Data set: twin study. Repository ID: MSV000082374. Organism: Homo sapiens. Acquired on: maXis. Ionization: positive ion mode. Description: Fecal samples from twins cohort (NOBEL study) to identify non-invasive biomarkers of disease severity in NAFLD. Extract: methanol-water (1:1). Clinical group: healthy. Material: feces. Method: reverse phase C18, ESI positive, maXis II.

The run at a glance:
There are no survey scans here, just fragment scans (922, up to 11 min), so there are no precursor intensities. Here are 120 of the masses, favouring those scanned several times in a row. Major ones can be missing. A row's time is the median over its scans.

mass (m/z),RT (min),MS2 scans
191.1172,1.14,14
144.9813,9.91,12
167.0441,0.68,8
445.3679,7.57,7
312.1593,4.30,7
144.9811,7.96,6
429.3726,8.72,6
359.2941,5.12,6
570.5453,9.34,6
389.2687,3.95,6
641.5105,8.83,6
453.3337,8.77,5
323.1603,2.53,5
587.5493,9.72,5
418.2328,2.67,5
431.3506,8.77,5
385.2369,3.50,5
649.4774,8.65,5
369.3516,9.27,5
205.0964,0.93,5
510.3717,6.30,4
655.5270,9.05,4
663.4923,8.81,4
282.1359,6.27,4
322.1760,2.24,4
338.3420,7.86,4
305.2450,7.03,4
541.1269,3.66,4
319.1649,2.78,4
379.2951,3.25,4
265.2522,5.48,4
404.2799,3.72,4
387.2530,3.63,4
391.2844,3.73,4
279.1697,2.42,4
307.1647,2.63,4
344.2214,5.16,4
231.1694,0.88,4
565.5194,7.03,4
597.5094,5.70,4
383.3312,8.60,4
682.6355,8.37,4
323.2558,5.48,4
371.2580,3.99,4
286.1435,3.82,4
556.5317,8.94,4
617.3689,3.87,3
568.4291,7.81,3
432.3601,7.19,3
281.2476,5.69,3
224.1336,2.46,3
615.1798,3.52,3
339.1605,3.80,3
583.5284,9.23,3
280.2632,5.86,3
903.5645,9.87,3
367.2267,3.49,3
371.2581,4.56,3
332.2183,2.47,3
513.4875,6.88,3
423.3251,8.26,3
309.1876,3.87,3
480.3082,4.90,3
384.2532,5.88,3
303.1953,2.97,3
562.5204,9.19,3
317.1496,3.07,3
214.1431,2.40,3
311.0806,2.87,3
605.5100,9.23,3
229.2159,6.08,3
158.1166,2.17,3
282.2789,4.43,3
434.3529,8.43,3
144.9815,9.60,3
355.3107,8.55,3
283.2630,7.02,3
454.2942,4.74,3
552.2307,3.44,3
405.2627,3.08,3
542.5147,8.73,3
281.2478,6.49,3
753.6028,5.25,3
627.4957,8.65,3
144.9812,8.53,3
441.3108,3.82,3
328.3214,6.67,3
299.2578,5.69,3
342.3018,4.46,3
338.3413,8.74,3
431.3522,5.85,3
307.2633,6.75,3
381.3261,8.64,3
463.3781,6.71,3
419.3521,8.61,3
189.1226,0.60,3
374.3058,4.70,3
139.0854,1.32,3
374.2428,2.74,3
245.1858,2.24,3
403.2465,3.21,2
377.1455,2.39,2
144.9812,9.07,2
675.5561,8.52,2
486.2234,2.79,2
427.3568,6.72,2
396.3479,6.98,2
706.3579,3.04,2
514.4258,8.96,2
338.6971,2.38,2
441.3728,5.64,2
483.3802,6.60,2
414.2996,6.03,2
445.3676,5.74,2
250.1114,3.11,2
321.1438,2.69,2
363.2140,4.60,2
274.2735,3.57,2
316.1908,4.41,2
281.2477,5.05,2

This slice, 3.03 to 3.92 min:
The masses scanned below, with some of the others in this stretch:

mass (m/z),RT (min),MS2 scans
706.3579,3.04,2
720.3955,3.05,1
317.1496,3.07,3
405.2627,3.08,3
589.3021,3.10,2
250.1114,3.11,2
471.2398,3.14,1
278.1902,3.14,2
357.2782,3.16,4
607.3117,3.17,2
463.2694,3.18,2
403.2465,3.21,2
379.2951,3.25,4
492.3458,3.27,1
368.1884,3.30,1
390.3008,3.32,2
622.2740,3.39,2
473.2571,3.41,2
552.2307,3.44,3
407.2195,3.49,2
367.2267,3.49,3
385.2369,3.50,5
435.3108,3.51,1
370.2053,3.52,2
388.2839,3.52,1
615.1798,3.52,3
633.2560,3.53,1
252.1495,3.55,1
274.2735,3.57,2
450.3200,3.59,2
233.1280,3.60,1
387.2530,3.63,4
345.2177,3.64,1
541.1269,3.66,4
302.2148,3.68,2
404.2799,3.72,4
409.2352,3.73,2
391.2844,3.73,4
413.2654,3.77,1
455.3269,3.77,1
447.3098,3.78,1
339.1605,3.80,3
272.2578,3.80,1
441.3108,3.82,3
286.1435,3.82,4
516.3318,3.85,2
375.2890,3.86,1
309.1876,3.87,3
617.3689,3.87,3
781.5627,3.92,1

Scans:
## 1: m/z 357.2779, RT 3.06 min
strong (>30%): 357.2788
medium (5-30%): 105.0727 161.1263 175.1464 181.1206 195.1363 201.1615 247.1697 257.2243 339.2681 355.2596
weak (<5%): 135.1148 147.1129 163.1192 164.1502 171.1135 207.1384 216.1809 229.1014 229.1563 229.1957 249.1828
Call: The ion is C24H37O2+.

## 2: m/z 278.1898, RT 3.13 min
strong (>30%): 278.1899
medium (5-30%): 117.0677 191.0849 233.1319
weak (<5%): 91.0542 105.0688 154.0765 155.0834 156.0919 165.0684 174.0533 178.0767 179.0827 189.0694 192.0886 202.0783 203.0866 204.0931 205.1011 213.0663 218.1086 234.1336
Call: The ion is C20H24N+. Confidence 1.00.
Peak assignments: 91.0542 C7H7+ | 105.0688 C8H9+ | 165.0684 C13H9+ | 178.0767 C14H10+• | 191.0849 C15H11+ (C5H13N lost) | 204.0931 C16H12+• | 205.1011 C16H13+ (C4H11N lost) | 218.1086 C17H14+• | 233.1319 C18H17+ (C2H7N lost) | 278.1899 C20H24N+ (precursor)

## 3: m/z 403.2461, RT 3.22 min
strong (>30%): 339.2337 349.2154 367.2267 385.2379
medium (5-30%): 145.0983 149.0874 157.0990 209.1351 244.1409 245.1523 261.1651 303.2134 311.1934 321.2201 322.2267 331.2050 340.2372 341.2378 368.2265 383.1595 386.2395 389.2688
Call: [M+H]+ of C24H34O5; probably Dehydrocholic acid, CC(CCC(=O)O)C1CCC2C3C(=O)CC4CC(=O)CCC4(C)C3CC(=O)C12C or a near isomer. Confidence 0.71.
Peak assignments: 245.1523 C16H21O2+ | 321.2201 C23H29O+ | 322.2267 C23H30O+• | 331.2050 C24H27O+ | 349.2154 C24H29O2+ (3 H2O lost) | 367.2267 C24H31O3+ (2 H2O lost) | 385.2379 C24H33O4+ (H2O lost)
Chance of each structure for C24H34O5 [M+H]+: Dehydrocholic acid, CC(CCC(=O)O)C1CCC2C3C(=O)CC4CC(=O)CCC4(C)C3CC(=O)C12C 28% | CC(CCC(=O)O)C1CCC2C3CC(=O)C4CC(=O)CCC4(C)C3CC(=O)C12C 11% | none of these 61%

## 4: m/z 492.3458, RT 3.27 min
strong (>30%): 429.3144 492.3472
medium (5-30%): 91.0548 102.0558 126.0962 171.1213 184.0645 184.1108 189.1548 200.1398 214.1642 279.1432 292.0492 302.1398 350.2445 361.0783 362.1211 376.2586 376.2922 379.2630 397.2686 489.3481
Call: Low-mass fragments fit 91.0548 C7H7+.

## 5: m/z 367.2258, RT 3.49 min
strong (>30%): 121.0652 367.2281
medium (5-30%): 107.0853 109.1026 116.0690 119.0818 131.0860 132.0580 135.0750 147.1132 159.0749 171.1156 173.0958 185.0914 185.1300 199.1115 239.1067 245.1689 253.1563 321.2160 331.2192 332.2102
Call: The ion is C24H31O3+. Confidence 0.92.
Peak assignments: 107.0853 C8H11+ | 121.0652 C8H9O+ | 131.0860 C10H11+ | 171.1156 C13H15+ | 173.0958 C12H13O+ | 199.1115 C14H15O+ | 239.1067 C16H15O2+ | 253.1563 C18H21O+ | 332.2102 C24H28O+• | 367.2281 C24H31O3+ (precursor)

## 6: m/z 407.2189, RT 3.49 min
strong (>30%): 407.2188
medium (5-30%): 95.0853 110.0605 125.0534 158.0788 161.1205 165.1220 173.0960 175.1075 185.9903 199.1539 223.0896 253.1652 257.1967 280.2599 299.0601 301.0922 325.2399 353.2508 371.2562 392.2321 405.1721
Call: The ion is C24H32NaO4+. This ion alone may not settle the call. Some main peaks are unassigned, so the spectrum may be mixed.

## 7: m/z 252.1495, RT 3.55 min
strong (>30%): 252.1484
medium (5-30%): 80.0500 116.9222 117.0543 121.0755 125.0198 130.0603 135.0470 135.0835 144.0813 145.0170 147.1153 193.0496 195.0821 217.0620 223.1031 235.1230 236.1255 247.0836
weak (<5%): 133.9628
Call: Mass differences fit NH3 to 235.1230. Low-mass fragments fit 144.0813 C10H10N+, 121.0755 C7H9N2+, 80.0500 C5H6N+.

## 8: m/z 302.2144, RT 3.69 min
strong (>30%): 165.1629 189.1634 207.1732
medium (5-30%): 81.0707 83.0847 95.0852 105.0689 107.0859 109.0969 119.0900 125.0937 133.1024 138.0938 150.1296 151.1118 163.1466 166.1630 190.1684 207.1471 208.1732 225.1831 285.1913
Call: The ion is C16H32NO2S+. Confidence 0.97.
Peak assignments: 83.0847 C6H11+ | 95.0852 C7H11+ | 105.0689 C8H9+ | 107.0859 C8H11+ | 151.1118 C10H15O+ | 163.1466 C12H19+ | 165.1629 C12H21+ | 189.1634 C14H21+ | 207.1732 C14H23O+ | 225.1831 C14H25O2+ (C2H7NS lost)

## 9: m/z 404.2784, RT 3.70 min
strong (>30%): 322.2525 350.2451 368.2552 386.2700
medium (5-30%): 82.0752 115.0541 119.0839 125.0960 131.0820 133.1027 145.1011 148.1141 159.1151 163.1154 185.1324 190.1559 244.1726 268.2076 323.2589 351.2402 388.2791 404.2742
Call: Ion C24H38NO4+, likely [M+H]+ of C24H37NO4; structure open. Confidence 0.85.
Peak assignments: 115.0541 C9H7+ | 125.0960 C8H13O+ | 145.1011 C11H13+ | 185.1324 C14H17+ | 322.2525 C23H32N+ | 350.2451 C24H32NO+ (3 H2O lost) | 351.2402 C20H33NO4+• | 368.2552 C24H34NO2+ (2 H2O lost) | 386.2700 C24H36NO3+ (H2O lost) | 404.2742 C24H38NO4+ (precursor)
Chance of each structure for C24H37NO4 [M+H]+: CC(CCC#N)C1CCC2C3C(=O)C(O)C4CC(O)CCC4(C)C3CC(O)C12C (in silico) 14% | CC(CCC#N)C1CCC2C3C(O)CC4CC(O)CCC4(C)C3C(O)C(=O)C12C (in silico) 4% | CC(CCC(=O)O)C1CCC2C3CCC4CC(=O)CCC4(C)C3CC(=O)NC12C 4% | none of these 78%

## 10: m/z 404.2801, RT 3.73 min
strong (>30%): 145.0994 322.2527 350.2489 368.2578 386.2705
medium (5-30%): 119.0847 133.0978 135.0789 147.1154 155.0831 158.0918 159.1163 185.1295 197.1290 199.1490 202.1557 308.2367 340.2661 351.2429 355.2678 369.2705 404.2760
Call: Ion formula probably C24H38NO4+. This scan alone may not settle the call. Confidence 0.78.
Peak assignments: 119.0847 C9H11+ | 135.0789 C9H11O+ | 147.1154 C11H15+ | 159.1163 C12H15+ | 308.2367 C22H30N+ | 322.2527 C23H32N+ | 368.2578 C24H34NO2+ (2 H2O lost) | 404.2760 C24H38NO4+ (precursor)

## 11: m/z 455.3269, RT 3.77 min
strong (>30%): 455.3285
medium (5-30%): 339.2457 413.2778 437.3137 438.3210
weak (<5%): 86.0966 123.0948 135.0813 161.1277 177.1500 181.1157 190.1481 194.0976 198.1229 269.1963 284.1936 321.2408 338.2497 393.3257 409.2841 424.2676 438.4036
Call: Mass differences fit H2O to 437.3137, C3H6 to 413.2778, C2H6O to 409.2841. Low-mass fragments fit 86.0966 C5H12N+.

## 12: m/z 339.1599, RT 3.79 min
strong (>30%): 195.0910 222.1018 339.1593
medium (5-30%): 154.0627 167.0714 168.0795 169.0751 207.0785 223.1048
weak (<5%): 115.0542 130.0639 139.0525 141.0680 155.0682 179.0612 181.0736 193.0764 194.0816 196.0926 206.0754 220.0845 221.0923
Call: Ion C22H19N4+, likely [M+H]+ of C22H18N4; structure open. Confidence 0.98. Likely class: Indoles and derivatives.
Peak assignments: 130.0639 C9H8N+ | 167.0714 C12H9N+• | 168.0795 C12H10N+ | 169.0751 C11H9N2+ | 195.0910 C13H11N2+ | 222.1018 C14H12N3+
Chance of each structure for C22H18N4 [M+H]+: 2,5-bis(3-indolylmethyl)pyrazine, c1ccc2c(Cc3cnc(Cc4c[nH]c5ccccc45)cn3)c[nH]c2c1 45% | none of these 55%

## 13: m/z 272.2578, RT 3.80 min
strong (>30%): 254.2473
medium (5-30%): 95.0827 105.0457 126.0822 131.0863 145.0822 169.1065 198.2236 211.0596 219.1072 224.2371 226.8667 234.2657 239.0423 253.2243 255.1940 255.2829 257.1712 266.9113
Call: The ion is C16H34NO2+. Confidence 0.97.
Peak assignments: 224.2371 C15H30N+ (CH4O2 lost) | 254.2473 C16H32NO+ (H2O lost)

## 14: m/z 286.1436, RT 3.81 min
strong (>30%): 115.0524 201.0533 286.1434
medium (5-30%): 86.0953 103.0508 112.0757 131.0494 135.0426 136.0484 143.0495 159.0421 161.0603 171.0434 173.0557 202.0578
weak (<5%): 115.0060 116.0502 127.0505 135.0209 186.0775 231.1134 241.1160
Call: [M+H]+ of C17H19NO3; a weak lead is Piperine, O=C(C=CC=Cc1ccc2c(c1)OCO2)N1CCCCC1 or something close to it. This scan alone may not settle the call. Confidence 0.52.
Peak assignments: 86.0953 C5H12N+ | 112.0757 C6H10NO+ | 131.0494 C9H7O+ | 135.0426 C8H7O2+ | 143.0495 C10H7O+ | 171.0434 C11H7O2+ | 201.0533 C12H9O3+ (C5H11N lost) | 286.1434 C17H20NO3+ (precursor)
Chance of each structure for C17H19NO3 [M+H]+: Piperine, O=C(C=CC=Cc1ccc2c(c1)OCO2)N1CCCCC1 24% | CC1CCCN1C(=O)C=CC=Cc1ccc2c(c1)OCO2 4% | none of these 72%

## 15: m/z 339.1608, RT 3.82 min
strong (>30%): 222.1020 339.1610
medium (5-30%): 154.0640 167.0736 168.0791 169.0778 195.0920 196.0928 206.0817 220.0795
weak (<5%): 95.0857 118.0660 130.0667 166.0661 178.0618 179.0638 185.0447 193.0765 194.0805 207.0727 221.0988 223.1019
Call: Ion C22H19N4+, likely [M+H]+ of C22H18N4; structure open. This scan alone may not settle the call. Confidence 0.75.
Peak assignments: 95.0857 C7H11+ | 154.0640 C11H8N+ | 168.0791 C12H10N+ | 193.0765 C13H9N2+ | 195.0920 C13H11N2+ | 222.1020 C14H12N3+ | 339.1610 C22H19N4+ (precursor)
Chance of each structure for C22H18N4 [M+H]+: 2,5-bis(3-indolylmethyl)pyrazine, c1ccc2c(Cc3cnc(Cc4c[nH]c5ccccc45)cn3)c[nH]c2c1 23% | 1-(5-indol-1-yl-3,6-dimethylpyrazin-2-yl)indole, Cc1nc(-n2ccc3ccccc32)c(C)nc1-n1ccc2ccccc21 3% | none of these 74%

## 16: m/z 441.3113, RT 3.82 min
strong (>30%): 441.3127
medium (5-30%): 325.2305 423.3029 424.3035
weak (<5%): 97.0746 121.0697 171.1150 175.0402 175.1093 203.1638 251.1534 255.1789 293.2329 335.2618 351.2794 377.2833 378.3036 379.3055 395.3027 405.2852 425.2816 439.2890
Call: Ion formula probably C27H41N2O3+. This scan alone may not settle the call.

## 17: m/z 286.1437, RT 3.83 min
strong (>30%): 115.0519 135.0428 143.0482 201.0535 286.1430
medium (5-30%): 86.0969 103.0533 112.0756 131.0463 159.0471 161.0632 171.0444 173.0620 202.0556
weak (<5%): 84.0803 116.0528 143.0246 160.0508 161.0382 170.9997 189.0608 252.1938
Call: [M+H]+ of C17H19NO3; best candidate, uncertain: Piperine, O=C(C=CC=Cc1ccc2c(c1)OCO2)N1CCCCC1. Confidence 0.52. Likely class: Benzodioxoles. This scan alone may not settle the call.
Peak assignments: 84.0803 C5H10N+ | 86.0969 C5H12N+ | 103.0533 C8H7+ | 112.0756 C6H10NO+ | 135.0428 C8H7O2+ | 143.0482 C10H7O+ | 171.0444 C11H7O2+ | 201.0535 C12H9O3+ (C5H11N lost) | 286.1430 C17H20NO3+ (precursor)
Chance of each structure for C17H19NO3 [M+H]+: Piperine, O=C(C=CC=Cc1ccc2c(c1)OCO2)N1CCCCC1 52% | CC1CCCN1C(=O)C=CC=Cc1ccc2c(c1)OCO2 5% | none of these 43%

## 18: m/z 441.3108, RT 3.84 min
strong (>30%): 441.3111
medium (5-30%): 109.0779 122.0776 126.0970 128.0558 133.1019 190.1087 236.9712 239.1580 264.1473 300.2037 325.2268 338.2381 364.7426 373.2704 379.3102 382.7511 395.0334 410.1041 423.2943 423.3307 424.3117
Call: Ion formula probably C27H41N2O3+. This scan alone may not settle the call.

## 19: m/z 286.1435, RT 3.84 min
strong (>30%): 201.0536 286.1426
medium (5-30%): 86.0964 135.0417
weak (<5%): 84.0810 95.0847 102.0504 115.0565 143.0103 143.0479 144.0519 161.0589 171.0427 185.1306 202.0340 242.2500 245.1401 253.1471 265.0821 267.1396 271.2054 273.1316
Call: [M+H]+ of C17H19NO3; best candidate, uncertain: Piperine, O=C(C=CC=Cc1ccc2c(c1)OCO2)N1CCCCC1. Confidence 0.56.
Peak assignments: 84.0810 C5H10N+ | 86.0964 C5H12N+ | 95.0847 C7H11+ | 143.0479 C10H7O+ | 161.0589 C10H9O2+ | 171.0427 C11H7O2+ | 185.1306 C14H17+ | 201.0536 C12H9O3+ (C5H11N lost) | 245.1401 C15H19NO2+• | 286.1426 C17H20NO3+ (precursor)
Chance of each structure for C17H19NO3 [M+H]+: Piperine, O=C(C=CC=Cc1ccc2c(c1)OCO2)N1CCCCC1 56% | CC1CCCN1C(=O)C=CC=Cc1ccc2c(c1)OCO2 4% | none of these 40%

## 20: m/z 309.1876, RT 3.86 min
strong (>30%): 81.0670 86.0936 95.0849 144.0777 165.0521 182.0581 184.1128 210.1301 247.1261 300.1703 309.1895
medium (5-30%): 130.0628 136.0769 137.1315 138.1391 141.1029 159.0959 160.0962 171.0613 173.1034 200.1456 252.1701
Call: Low-mass fragments fit 137.1315 C10H17+, 95.0849 C7H11+.

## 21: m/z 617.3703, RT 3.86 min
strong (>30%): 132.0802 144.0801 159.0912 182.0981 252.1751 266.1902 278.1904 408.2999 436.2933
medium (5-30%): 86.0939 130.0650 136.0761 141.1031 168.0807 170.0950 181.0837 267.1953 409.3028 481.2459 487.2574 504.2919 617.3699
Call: Low-mass fragments fit 159.0912 C10H11N2+, 144.0801 C10H10N+, 136.0761 C8H10NO+, 132.0802 C9H10N+, 130.0650 C9H8N+.

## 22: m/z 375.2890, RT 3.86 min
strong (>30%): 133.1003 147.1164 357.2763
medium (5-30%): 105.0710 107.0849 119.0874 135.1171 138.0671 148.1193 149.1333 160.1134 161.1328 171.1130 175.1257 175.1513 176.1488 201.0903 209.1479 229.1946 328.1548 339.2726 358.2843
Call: The ion is C24H39O3+. Confidence 1.00.
Peak assignments: 107.0849 C8H11+ | 133.1003 C10H13+ | 135.1171 C10H15+ | 138.0671 C8H10O2+• | 147.1164 C11H15+ | 161.1328 C12H17+ | 201.0903 C13H13O2+ | 229.1946 C17H25+ | 357.2763 C24H37O2+ (H2O lost) | 358.2843 C24H38O2+•

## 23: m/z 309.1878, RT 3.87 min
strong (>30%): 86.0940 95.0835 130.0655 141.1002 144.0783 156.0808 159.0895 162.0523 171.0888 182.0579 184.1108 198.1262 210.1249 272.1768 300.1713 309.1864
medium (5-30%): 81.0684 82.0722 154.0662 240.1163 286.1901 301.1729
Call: No annotation.

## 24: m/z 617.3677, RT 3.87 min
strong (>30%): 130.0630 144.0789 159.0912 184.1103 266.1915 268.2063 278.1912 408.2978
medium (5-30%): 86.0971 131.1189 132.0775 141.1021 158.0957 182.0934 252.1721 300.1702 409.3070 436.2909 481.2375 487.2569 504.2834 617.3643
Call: Low-mass fragments fit 159.0912 C10H11N2+, 158.0957 C11H12N+, 141.1021 C7H13N2O+, 86.0971 C5H12N+.

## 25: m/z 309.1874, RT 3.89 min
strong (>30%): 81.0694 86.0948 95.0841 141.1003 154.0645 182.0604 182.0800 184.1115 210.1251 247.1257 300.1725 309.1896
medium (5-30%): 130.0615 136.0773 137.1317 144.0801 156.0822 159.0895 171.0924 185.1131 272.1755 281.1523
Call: Low-mass fragments fit 137.1317 C10H17+, 81.0694 C6H9+.

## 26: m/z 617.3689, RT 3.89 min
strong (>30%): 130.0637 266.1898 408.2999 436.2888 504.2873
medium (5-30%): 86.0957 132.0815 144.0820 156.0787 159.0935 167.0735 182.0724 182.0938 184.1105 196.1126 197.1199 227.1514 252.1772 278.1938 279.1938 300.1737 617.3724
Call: Low-mass fragments fit 86.0957 C5H12N+.

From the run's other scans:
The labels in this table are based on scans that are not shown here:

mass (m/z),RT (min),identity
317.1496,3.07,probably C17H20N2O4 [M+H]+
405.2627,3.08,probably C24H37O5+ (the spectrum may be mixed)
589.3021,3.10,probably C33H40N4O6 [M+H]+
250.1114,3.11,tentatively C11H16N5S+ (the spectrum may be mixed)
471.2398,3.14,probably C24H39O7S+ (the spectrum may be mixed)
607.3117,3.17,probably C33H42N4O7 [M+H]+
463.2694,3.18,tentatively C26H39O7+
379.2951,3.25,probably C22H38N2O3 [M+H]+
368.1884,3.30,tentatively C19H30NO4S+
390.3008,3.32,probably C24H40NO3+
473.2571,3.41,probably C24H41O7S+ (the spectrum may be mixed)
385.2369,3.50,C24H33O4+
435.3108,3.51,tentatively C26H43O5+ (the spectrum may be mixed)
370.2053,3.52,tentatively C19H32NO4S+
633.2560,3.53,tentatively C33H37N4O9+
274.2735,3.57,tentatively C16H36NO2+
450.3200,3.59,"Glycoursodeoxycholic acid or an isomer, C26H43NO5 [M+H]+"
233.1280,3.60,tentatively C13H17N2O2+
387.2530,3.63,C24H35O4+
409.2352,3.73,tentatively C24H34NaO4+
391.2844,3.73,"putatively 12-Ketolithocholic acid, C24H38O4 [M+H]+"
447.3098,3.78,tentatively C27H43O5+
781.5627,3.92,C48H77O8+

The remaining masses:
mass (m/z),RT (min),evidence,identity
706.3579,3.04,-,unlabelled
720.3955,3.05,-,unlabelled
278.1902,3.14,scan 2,C20H24N+
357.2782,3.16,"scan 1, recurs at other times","probably C24H37O2+ (perhaps background, or a peak's tail)"
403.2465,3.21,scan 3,"likely Dehydrocholic acid or an isomer, C24H34O5 [M+H]+"
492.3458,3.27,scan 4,unlabelled
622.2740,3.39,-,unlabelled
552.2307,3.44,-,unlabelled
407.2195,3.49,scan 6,probably C24H32NaO4+ (the spectrum may be mixed)
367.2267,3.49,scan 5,C24H31O3+
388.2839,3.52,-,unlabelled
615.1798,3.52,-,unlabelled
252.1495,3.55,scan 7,unlabelled
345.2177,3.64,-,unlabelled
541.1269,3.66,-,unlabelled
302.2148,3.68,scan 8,C16H32NO2S+
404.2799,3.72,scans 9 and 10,probably C24H37NO4 [M+H]+
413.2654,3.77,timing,probably [M+Na]+ of the molecule that gives 391.2844 (putatively 12-Ketolithocholic acid)
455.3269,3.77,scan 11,unlabelled
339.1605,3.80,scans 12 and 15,probably C22H18N4 [M+H]+
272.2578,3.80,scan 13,C16H34NO2+
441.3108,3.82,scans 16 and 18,tentatively C27H41N2O3+
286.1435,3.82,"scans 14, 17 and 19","tentatively Piperine or an isomer, C17H19NO3 [M+H]+"
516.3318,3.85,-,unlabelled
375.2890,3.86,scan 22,C24H39O3+
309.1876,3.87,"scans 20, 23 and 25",unlabelled
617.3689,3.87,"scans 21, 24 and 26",unlabelled

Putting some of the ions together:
- At 3.73 min, 2 masses probably come from one molecule, putatively 12-Ketolithocholic acid (C24H38O4): 391.2844 [M+H]+ and 413.2654 [M+Na]+.